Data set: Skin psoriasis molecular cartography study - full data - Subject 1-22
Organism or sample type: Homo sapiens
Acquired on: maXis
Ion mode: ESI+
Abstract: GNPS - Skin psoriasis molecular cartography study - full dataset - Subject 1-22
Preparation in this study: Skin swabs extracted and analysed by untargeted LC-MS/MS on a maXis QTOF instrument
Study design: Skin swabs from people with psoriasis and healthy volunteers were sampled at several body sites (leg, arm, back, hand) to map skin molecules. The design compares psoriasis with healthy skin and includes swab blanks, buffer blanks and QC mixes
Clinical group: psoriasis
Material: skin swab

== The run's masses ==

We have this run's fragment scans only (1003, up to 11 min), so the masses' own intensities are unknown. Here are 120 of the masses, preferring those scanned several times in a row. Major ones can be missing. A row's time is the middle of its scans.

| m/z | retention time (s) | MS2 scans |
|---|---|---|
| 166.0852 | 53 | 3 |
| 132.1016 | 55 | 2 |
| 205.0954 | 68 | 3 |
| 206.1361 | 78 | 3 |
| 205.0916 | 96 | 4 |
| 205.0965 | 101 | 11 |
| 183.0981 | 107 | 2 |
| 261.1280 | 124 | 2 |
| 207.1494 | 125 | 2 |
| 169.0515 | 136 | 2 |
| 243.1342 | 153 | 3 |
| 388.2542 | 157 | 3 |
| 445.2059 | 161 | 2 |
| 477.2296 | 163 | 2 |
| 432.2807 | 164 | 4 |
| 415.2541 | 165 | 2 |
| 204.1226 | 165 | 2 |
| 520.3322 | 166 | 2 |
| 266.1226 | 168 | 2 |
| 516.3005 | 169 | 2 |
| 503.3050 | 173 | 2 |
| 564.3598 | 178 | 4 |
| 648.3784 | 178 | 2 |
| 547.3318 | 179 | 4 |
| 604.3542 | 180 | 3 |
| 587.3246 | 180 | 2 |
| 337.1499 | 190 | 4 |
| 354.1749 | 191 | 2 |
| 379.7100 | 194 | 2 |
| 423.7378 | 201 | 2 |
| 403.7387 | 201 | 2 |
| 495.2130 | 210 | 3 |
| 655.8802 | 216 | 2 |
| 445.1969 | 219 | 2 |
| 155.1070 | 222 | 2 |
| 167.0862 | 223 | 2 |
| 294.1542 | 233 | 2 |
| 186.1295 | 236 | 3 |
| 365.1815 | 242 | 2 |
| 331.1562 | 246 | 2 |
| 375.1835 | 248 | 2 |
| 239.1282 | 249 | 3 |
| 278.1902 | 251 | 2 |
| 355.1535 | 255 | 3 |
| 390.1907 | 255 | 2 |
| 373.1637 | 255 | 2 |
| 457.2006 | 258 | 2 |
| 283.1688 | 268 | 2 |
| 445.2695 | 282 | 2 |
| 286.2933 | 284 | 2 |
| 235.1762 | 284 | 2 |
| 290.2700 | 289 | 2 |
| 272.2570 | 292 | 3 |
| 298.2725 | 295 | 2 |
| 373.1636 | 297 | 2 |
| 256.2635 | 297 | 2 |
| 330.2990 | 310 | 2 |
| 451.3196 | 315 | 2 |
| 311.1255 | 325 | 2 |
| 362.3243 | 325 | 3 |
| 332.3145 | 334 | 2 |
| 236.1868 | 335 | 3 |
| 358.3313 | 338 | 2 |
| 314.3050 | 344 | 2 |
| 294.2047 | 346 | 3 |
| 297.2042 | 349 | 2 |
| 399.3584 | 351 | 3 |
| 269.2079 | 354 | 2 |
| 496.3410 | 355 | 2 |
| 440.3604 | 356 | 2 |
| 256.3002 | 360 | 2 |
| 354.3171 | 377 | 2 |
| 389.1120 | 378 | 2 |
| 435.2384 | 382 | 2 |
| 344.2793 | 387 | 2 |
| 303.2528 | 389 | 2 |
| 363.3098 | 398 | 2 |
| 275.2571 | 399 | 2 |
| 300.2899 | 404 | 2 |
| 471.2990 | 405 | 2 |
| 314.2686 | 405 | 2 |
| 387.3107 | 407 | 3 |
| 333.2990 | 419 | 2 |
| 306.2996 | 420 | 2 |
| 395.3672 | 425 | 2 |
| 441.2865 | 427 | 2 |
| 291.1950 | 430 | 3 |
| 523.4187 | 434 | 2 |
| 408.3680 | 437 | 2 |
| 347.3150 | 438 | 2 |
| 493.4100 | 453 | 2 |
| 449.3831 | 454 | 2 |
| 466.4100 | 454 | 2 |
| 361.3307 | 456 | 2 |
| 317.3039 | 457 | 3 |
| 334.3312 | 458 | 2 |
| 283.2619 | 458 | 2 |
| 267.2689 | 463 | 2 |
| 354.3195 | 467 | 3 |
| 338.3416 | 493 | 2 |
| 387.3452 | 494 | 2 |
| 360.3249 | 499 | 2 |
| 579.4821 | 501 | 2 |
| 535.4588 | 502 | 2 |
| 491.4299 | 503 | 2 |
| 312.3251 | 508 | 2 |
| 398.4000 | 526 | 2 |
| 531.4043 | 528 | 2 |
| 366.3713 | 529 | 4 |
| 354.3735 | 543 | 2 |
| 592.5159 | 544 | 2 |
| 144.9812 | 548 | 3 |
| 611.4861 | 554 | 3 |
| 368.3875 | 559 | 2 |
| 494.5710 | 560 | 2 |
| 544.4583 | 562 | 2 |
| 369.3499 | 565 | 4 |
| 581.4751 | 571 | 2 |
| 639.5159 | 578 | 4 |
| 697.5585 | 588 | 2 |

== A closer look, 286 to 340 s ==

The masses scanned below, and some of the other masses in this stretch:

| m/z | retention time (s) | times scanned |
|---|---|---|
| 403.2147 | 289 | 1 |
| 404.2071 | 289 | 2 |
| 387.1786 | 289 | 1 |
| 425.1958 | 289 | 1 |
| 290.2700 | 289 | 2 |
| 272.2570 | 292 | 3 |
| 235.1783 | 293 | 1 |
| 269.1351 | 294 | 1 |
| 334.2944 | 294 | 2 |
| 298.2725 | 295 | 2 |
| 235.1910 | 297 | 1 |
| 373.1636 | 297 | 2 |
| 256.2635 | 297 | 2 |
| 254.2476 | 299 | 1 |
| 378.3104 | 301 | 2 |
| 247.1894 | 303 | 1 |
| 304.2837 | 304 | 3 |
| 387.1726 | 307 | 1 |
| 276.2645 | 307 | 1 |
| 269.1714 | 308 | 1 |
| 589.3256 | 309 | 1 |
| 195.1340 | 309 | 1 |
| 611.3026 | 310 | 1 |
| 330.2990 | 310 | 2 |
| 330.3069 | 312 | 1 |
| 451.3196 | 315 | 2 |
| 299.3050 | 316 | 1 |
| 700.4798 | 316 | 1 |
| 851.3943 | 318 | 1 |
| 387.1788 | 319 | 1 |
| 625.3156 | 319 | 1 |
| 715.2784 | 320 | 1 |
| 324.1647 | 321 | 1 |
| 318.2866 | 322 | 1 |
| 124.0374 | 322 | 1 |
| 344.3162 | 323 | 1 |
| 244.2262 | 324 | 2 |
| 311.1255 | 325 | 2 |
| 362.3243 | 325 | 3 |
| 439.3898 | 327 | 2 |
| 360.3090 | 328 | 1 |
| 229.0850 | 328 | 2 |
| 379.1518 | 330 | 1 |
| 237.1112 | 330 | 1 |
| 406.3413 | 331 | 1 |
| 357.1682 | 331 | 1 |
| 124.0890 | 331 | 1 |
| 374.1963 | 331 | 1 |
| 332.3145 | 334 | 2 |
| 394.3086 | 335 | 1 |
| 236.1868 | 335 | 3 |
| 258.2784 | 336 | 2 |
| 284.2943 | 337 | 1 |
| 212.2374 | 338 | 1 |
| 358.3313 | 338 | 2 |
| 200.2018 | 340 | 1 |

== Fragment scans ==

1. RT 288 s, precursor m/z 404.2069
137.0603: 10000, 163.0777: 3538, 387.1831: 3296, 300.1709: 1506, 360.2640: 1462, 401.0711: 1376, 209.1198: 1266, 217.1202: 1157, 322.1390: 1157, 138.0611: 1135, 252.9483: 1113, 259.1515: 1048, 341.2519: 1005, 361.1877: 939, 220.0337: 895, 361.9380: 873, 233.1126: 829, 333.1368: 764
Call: Ion formula probably C22H30NO6+.
Peaks: m/z 137.0603 C8H9O2+; m/z 209.1198 C15H15N+•; m/z 217.1202 C14H17O2+; m/z 259.1515 C13H23O5+; m/z 300.1709 C19H24O3+•; m/z 322.1390 C17H22O6+•

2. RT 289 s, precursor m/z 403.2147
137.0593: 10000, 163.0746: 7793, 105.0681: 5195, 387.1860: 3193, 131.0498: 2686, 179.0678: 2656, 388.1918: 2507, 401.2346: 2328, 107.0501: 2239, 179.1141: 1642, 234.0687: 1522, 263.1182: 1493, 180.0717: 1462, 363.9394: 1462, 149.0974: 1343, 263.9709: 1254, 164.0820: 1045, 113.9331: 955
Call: Ion formula probably C23H31O6+. This scan alone may not settle the call.

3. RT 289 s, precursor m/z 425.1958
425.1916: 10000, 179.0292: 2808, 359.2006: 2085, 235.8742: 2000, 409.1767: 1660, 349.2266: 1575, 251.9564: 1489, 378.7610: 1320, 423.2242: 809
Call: Ion formula probably C23H30NaO6+. Another ion of the same compound would help confirm this.

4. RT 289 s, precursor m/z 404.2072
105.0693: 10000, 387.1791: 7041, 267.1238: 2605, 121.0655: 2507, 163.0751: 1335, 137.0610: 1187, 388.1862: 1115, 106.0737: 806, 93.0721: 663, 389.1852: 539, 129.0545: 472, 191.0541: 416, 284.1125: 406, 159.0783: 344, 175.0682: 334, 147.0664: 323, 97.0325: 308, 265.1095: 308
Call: Likely formula C22H26O6 ([M+NH4]+, ion C22H30NO6+).
Peaks: m/z 105.0693 C8H9+; m/z 121.0655 C8H9O+; m/z 129.0545 C6H9O3+; m/z 163.0751 C10H11O2+; m/z 191.0541 C7H11O6+; m/z 267.1238 C14H19O5+; m/z 284.1125 C13H18NO6+; m/z 387.1791 C22H27O6+ (loss of NH3); m/z 388.1862 C22H28O6+•
Candidates for C22H26O6 [M+NH4]+, with the chance of each: Cc1ccc(C2OC3COC(c4ccc(C)cc4)OC3C(C(O)CO)O2)cc1, p=47%; Cc1cccc(C2OC3COC(c4cccc(C)c4)OC3C(C(O)CO)O2)c1, p=6%; Cc1ccccc1C1OC2COC(c3ccccc3C)OC2C(C(O)CO)O1, p=5%; Cc1ccc(C2OCC(C3OC(c4ccc(C)cc4)OC3C(O)CO)O2)cc1, p=4%; none of these, p=38%

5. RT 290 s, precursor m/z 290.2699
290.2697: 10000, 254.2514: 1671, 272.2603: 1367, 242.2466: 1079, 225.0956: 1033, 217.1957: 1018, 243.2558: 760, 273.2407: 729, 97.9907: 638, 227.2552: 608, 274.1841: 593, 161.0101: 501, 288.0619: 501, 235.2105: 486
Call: Ion formula probably C16H36NO3+. This scan alone may not settle the call.

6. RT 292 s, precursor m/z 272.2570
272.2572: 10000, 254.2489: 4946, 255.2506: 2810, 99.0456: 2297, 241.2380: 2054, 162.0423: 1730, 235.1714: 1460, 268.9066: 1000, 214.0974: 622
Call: Ion formula probably C16H34NO2+.

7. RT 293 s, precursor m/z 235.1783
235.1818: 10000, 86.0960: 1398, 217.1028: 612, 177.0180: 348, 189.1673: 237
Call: Likely formula C14H22N2O ([M+H]+, ion C14H23N2O+). This scan alone may not settle the call.
Peaks: m/z 86.0960 C5H12N+; m/z 235.1818 C14H23N2O+ precursor

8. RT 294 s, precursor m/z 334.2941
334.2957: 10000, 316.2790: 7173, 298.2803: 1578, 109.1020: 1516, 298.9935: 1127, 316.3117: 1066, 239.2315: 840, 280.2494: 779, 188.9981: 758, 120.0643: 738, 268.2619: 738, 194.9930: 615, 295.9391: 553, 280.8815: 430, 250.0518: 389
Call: Ion formula probably C18H40NO4+. This scan alone may not settle the call.

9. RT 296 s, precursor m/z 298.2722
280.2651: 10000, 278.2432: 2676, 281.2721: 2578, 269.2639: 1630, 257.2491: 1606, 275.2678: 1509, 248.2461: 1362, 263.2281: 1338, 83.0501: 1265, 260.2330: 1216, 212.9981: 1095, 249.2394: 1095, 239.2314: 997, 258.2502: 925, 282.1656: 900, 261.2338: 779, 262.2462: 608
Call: Ion formula probably C18H36NO2+.

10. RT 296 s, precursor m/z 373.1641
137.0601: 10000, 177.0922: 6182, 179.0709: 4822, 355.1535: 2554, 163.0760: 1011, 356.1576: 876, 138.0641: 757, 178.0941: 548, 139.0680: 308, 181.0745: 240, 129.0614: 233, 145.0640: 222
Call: [M+H]+ of Tetrahydrocurcumin (C21H24O6); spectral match. COc1cc(CCC(=O)CC(=O)CCc2ccc(O)c(OC)c2)ccc1O.
Peaks: m/z 137.0601 C8H9O2+ (*Cc1ccc(O)c(OC)c1); m/z 163.0760 C10H11O2+; m/z 179.0709 C10H11O3+ (*C(=O)CCc1ccc(O)c(OC)c1); m/z 355.1535 C21H23O5+ (loss of H2O)

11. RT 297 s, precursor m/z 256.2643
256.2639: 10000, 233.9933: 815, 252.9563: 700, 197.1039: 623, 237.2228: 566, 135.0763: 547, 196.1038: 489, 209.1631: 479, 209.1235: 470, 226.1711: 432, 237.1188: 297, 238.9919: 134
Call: Ion formula probably C16H34NO+. This scan alone may not settle the call.

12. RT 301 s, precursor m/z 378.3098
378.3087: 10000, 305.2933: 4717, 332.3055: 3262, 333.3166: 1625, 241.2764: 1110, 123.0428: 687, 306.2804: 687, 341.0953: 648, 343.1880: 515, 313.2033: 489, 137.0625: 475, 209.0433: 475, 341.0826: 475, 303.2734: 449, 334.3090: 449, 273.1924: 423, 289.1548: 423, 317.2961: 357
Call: Likely formula C22H39N3O2 ([M+H]+, ion C22H40N3O2+). Likely class: Carboxylic acids and derivatives. This scan alone may not settle the call.
Peaks: m/z 123.0428 C7H7O2+; m/z 305.2933 C20H37N2+ (loss of C2H3NO2); m/z 306.2804 C20H36NO+ (loss of C2H4N2O); m/z 317.2961 C21H37N2+ (loss of CH3NO2); m/z 332.3055 C21H38N3+ (loss of CH2O2); m/z 378.3087 C22H40N3O2+ precursor
Candidates for C22H39N3O2 [M+H]+, with the chance of each: CCCCCCCCCCCCCCCC1NC(C(=O)O)Cc2[nH]cnc21 (in silico), p=16%; none of these, p=84%

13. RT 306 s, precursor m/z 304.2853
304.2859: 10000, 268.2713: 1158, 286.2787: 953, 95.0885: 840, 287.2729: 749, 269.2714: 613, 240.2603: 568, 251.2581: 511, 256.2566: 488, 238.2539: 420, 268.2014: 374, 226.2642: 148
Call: Ion formula probably C17H38NO3+. This scan alone may not settle the call.

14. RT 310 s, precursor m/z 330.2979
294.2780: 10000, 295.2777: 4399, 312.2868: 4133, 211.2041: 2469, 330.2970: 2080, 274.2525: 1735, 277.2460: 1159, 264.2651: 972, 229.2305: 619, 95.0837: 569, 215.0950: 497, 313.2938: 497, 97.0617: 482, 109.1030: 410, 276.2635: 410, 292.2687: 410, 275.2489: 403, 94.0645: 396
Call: Ion formula C19H40NO3+; adduct and structure open. This scan alone may not settle the call.
Peaks: m/z 211.2041 C14H27O+; m/z 294.2780 C19H36NO+ (loss of 2 H2O); m/z 312.2868 C19H38NO2+ (loss of H2O); m/z 330.2970 C19H40NO3+ precursor

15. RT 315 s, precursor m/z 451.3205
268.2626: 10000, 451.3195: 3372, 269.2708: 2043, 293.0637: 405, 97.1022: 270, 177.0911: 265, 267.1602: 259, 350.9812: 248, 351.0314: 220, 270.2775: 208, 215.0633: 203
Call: [M+H]+ of C22H46N2O5S; a weak lead is CCCCCCCCCCCCCC(=O)NCCC[N+](C)(C)CC(O)CS(=O)(=O)[O-] or something close to it.
Peaks: m/z 268.2626 C17H34NO+; m/z 451.3195 C22H47N2O5S+ precursor

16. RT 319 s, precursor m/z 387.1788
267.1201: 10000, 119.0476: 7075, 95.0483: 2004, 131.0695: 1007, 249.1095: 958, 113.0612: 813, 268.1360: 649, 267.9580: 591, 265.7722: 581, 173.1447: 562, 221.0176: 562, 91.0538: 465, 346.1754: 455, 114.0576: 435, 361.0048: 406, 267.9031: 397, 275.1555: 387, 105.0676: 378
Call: Likely formula C22H26O6 ([M+H]+, ion C22H27O6+). Likely class: Benzene and substituted derivatives.
Peaks: m/z 91.0538 C7H7+; m/z 95.0483 C6H7O+; m/z 119.0476 C8H7O+; m/z 131.0695 C6H11O3+; m/z 267.1201 C14H19O5+
Candidates for C22H26O6 [M+H]+, with the chance of each: Cc1ccc(C2OC3COC(c4ccc(C)cc4)OC3C(C(O)CO)O2)cc1, p=25%; Cc1ccc(C2OCC(C(O)C(O)C3COC(c4ccc(C)cc4)O3)O2)cc1, p=15%; none of these, p=60%

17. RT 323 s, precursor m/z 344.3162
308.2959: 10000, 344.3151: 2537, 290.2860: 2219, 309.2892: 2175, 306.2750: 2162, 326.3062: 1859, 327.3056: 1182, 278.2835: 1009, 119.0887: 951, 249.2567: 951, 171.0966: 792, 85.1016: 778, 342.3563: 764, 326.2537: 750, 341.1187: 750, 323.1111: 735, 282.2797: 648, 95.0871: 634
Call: Ion formula C20H42NO3+; adduct and structure open.
Peaks: m/z 85.1016 C6H13+; m/z 249.2567 C18H33+; m/z 278.2835 C19H36N+; m/z 282.2797 C18H36NO+ (loss of C2H6O2); m/z 308.2959 C20H38NO+ (loss of 2 H2O); m/z 326.3062 C20H40NO2+ (loss of H2O); m/z 344.3151 C20H42NO3+ precursor

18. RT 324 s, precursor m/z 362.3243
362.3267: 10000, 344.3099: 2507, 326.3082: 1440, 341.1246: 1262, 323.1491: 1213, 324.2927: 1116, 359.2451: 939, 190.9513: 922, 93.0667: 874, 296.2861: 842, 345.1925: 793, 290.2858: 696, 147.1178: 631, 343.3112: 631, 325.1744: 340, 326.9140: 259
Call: Ion formula probably C20H44NO4+. Another ion of the same compound would help confirm this.

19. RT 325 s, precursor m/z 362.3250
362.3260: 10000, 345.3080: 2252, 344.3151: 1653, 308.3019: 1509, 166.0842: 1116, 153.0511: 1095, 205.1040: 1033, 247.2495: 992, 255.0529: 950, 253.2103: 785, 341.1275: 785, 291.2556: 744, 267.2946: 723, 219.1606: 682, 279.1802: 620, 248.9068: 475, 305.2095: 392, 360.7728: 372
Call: Ion formula probably C20H44NO4+. Another ion of the same compound would help confirm this.

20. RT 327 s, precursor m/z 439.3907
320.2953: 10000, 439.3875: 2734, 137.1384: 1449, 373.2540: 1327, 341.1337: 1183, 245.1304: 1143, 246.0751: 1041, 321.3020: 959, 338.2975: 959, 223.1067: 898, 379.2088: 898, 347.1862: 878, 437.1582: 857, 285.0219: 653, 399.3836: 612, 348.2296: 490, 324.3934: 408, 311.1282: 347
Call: [M]+ of C26H51N2O3; a weak lead is CCCCCC=CCC=CCCCCCCCC(=O)NCCC[N+](C)(C)CC(O)CO or something close to it. Likely class: Fatty Acyls. This scan alone may not settle the call.
Peaks: m/z 320.2953 C21H38NO+; m/z 399.3836 C25H51O3+ (loss of CN2); m/z 439.3875 C26H51N2O3+ precursor

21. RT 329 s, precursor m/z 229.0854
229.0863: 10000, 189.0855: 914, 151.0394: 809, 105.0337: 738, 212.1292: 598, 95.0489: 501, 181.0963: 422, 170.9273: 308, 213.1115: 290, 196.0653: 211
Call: Likely formula C14H12O3 ([M+H]+, ion C14H13O3+).

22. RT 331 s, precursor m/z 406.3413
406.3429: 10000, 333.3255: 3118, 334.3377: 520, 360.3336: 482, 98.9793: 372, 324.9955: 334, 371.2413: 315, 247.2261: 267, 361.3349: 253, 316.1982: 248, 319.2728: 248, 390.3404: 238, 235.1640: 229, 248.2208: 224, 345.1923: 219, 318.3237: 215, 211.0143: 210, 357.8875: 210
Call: Mass differences fit CH2O2 to 360.3336. Ranked ion formulas (unconfirmed): C24H44N3O2+, score 0.18.

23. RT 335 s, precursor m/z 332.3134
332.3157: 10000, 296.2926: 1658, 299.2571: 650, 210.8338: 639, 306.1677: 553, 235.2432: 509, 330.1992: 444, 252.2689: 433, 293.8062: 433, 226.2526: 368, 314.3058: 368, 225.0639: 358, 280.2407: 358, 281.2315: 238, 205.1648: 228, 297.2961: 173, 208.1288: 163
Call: Ion formula probably C19H42NO3+. This scan alone may not settle the call.

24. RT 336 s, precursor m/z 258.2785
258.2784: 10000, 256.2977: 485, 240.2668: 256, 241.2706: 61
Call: Likely formula C16H35NO ([M+H]+, ion C16H36NO+).

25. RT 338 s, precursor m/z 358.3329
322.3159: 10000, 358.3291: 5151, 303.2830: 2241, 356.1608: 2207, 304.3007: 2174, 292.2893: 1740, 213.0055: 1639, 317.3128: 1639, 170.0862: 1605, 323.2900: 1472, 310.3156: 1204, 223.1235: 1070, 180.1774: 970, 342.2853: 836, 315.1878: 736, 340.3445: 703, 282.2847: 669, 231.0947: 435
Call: Ion formula probably C21H44NO3+. This scan alone may not settle the call.

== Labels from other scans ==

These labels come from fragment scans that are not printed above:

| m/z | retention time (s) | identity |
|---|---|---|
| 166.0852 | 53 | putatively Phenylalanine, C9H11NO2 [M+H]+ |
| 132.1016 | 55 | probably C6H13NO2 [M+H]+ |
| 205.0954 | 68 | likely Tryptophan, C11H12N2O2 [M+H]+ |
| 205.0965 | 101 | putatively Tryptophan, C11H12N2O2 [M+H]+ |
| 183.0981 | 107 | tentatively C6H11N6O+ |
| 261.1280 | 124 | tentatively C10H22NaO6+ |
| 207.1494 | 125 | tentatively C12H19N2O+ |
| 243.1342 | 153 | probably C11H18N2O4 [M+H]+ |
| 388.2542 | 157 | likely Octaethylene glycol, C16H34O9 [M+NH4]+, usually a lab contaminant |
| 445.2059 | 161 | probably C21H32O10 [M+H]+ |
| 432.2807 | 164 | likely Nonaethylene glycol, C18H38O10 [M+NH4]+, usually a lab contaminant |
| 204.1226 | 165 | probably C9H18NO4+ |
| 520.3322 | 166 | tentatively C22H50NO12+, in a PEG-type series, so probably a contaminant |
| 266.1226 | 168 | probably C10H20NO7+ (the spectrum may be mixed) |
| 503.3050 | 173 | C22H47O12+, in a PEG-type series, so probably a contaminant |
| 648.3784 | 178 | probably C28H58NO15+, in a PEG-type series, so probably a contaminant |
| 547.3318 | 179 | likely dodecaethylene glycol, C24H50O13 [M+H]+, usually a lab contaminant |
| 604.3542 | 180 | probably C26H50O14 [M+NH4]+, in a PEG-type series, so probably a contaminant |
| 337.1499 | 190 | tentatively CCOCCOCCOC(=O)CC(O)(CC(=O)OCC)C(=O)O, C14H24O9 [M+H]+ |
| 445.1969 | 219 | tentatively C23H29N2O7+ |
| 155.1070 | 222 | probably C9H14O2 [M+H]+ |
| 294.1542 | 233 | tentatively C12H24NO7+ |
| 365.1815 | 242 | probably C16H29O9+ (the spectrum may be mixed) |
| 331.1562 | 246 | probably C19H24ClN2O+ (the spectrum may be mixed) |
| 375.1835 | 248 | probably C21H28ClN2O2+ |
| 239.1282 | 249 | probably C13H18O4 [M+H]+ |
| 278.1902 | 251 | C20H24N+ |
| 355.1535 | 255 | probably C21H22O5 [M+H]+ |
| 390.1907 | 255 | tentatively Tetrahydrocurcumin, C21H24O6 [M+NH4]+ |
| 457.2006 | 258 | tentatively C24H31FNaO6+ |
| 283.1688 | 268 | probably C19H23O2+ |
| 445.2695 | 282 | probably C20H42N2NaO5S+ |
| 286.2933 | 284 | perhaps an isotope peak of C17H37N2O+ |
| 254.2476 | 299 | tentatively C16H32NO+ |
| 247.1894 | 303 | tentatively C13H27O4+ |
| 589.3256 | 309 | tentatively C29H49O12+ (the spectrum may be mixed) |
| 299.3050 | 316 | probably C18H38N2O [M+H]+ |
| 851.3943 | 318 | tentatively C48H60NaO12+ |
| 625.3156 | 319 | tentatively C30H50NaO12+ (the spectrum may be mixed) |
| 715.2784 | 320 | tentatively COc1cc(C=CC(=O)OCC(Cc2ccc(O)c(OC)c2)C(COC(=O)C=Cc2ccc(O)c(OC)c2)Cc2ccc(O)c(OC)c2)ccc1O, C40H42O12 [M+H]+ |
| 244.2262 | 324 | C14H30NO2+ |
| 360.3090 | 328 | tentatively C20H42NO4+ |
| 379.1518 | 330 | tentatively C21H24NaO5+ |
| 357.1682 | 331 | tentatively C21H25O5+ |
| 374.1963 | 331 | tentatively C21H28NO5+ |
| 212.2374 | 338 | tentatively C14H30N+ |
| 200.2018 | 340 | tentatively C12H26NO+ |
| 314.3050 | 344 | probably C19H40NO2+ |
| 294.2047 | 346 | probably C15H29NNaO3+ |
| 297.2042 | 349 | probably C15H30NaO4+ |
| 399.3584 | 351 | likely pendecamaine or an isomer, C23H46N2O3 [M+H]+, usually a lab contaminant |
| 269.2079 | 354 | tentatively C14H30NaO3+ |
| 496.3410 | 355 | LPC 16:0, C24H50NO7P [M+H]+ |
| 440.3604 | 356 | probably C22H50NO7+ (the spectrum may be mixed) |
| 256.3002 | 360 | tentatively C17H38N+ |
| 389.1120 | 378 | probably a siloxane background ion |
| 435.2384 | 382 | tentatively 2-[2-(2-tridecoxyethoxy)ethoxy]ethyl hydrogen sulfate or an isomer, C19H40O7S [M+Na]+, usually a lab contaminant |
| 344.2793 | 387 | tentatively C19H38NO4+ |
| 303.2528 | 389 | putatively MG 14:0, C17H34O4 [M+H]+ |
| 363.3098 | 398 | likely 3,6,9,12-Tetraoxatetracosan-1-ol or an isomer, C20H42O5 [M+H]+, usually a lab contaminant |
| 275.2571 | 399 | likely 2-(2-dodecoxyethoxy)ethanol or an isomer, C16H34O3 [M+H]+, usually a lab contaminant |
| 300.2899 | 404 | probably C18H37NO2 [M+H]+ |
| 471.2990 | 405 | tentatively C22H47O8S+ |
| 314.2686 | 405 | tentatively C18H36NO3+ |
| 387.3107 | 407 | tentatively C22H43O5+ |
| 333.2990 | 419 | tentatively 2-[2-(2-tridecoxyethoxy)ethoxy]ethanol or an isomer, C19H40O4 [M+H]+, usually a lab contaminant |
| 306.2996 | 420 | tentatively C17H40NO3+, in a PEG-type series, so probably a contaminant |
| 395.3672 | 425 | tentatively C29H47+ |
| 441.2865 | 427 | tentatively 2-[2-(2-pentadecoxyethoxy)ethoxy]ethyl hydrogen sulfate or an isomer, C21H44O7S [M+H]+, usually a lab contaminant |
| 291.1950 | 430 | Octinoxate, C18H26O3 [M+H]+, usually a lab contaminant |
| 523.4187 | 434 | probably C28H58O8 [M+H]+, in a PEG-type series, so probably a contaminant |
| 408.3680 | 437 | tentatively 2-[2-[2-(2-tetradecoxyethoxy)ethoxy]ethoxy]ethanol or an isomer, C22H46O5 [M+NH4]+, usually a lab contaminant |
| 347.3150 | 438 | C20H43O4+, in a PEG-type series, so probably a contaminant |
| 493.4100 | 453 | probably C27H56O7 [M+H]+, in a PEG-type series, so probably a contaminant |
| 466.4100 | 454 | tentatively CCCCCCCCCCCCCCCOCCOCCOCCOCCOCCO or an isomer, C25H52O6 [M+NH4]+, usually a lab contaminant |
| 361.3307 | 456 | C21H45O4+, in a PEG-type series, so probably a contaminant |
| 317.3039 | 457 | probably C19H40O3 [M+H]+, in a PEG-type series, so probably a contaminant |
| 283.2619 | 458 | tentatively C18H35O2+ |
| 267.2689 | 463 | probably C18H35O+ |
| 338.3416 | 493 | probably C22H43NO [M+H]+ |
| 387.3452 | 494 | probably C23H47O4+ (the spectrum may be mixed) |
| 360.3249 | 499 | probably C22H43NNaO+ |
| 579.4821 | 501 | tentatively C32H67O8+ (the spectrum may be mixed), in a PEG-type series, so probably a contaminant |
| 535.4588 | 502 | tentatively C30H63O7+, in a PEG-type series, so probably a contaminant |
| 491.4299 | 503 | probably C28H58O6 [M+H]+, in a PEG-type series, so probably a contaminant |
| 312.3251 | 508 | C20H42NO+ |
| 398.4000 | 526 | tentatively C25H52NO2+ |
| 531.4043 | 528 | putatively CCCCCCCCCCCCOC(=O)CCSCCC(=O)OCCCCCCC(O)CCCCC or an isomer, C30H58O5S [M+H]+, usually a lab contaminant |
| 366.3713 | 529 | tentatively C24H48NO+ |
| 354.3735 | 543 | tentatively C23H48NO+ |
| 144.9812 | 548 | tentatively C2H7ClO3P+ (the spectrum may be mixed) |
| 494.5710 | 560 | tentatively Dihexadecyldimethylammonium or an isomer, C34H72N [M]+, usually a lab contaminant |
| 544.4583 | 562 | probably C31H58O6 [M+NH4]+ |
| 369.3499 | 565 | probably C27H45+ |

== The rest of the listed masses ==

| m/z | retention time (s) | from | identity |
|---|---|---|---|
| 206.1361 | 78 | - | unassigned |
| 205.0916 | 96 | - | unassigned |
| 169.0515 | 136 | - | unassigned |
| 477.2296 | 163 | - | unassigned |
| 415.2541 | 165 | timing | probably [M+H]+ of the molecule that gives 432.2807 (likely Nonaethylene glycol), usually a lab contaminant |
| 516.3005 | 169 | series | probably an ethoxylated polymer, in a series with steps of C2H4O |
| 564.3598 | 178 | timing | probably [M+NH4]+ of the molecule that gives 547.3318 (likely dodecaethylene glycol), usually a lab contaminant |
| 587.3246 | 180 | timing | probably [M+H]+ of the molecule that gives 604.3542 (C26H50O14), in a PEG-type series, so probably a contaminant |
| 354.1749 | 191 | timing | probably [M+NH4]+ of the molecule that gives 337.1499 (tentatively CCOCCOCCOC(=O)CC(O)(CC(=O)OCC)C(=O)O) |
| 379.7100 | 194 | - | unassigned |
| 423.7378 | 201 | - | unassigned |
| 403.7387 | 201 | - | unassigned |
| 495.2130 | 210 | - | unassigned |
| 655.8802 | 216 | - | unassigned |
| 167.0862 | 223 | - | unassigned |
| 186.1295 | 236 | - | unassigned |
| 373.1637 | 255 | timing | probably [M+H]+ of the molecule that gives 390.1907 (tentatively Tetrahydrocurcumin) |
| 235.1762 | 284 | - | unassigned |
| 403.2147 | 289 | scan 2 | tentatively C23H31O6+ |
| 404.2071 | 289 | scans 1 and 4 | probably C22H26O6 [M+NH4]+ |
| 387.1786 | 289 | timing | probably [M+H]+ of the molecule that gives 404.2071 (C22H26O6) |
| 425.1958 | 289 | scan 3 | tentatively C23H30NaO6+ |
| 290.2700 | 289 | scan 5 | tentatively C16H36NO3+ |
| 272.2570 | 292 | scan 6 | tentatively C16H34NO2+ |
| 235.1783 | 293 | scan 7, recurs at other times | probably C14H22N2O [M+H]+ (perhaps background, or a peak's tail) |
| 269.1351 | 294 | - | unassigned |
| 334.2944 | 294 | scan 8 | tentatively C18H40NO4+ |
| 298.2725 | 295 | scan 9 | tentatively C18H36NO2+ |
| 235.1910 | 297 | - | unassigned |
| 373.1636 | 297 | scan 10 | putatively Tetrahydrocurcumin, C21H24O6 [M+H]+ |
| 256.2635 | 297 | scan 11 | tentatively C16H34NO+ |
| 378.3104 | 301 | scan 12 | probably C22H39N3O2 [M+H]+ |
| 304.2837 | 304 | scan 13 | tentatively C17H38NO3+ |
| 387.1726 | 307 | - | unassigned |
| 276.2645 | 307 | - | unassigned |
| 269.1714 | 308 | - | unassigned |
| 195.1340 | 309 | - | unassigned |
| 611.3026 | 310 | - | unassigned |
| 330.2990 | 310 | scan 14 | probably C19H40NO3+ |
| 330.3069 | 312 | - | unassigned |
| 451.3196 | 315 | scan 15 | tentatively CCCCCCCCCCCCCC(=O)NCCC[N+](C)(C)CC(O)CS(=O)(=O)[O-] or an isomer, C22H46N2O5S [M+H]+, usually a lab contaminant |
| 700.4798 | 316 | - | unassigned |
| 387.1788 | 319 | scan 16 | probably C22H26O6 [M+H]+ |
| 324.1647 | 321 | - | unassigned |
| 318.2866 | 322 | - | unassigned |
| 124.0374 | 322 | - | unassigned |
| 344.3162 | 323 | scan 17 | C20H42NO3+ |
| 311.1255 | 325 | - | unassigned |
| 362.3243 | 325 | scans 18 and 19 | tentatively C20H44NO4+ |
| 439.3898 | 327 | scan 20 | tentatively CCCCCC=CCC=CCCCCCCCC(=O)NCCC[N+](C)(C)CC(O)CO or an isomer, C26H51N2O3 [M]+, usually a lab contaminant |
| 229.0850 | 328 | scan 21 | probably C14H12O3 [M+H]+ |
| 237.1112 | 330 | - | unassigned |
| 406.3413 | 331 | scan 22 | unassigned |
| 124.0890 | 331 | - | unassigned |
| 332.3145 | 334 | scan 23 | tentatively C19H42NO3+ |
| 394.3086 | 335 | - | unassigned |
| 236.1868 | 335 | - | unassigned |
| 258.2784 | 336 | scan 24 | probably C16H35NO [M+H]+ |
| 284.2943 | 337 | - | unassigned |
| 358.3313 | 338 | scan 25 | tentatively C21H44NO3+ |
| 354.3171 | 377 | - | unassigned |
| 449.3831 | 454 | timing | probably [M+H]+ of the molecule that gives 466.4100 (tentatively CCCCCCCCCCCCCCCOCCOCCOCCOCCOCCO or an isomer), usually a lab contaminant |
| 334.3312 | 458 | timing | probably [M+NH4]+ of the molecule that gives 317.3039 (C19H40O3), in a PEG-type series, so probably a contaminant |
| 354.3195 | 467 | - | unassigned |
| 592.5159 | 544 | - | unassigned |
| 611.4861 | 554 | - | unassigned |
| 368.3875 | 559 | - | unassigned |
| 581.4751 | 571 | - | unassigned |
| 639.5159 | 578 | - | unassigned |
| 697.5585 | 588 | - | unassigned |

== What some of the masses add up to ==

- At 164 s, 2 masses probably come from one molecule, likely Nonaethylene glycol (C18H38O10), usually a lab contaminant: 432.2807 [M+NH4]+ and 415.2541 [M+H]+.
- At 179 s, 2 masses probably come from one molecule, likely dodecaethylene glycol (C24H50O13), usually a lab contaminant: 547.3318 [M+H]+ and 564.3598 [M+NH4]+.
- At 180 s, 2 masses probably come from one molecule, C26H50O14, in a PEG-type series, so probably a contaminant: 604.3542 [M+NH4]+ and 587.3246 [M+H]+.
- At 190 s, 2 masses probably come from one molecule, tentatively CCOCCOCCOC(=O)CC(O)(CC(=O)OCC)C(=O)O (C14H24O9): 337.1499 [M+H]+ and 354.1749 [M+NH4]+.
- At 255 s, 2 masses probably come from one molecule, tentatively Tetrahydrocurcumin (C21H24O6): 390.1907 [M+NH4]+ and 373.1637 [M+H]+.
- At 289 s, 2 masses probably come from one molecule, C22H26O6: 404.2071 [M+NH4]+ and 387.1786 [M+H]+.
- At 454 s, 2 masses probably come from one molecule, tentatively CCCCCCCCCCCCCCCOCCOCCOCCOCCOCCO or an isomer (C25H52O6), usually a lab contaminant: 466.4100 [M+NH4]+ and 449.3831 [M+H]+.
- At 457 s, 2 masses probably come from one molecule, C19H40O3, in a PEG-type series, so probably a contaminant: 317.3039 [M+H]+ and 334.3312 [M+NH4]+.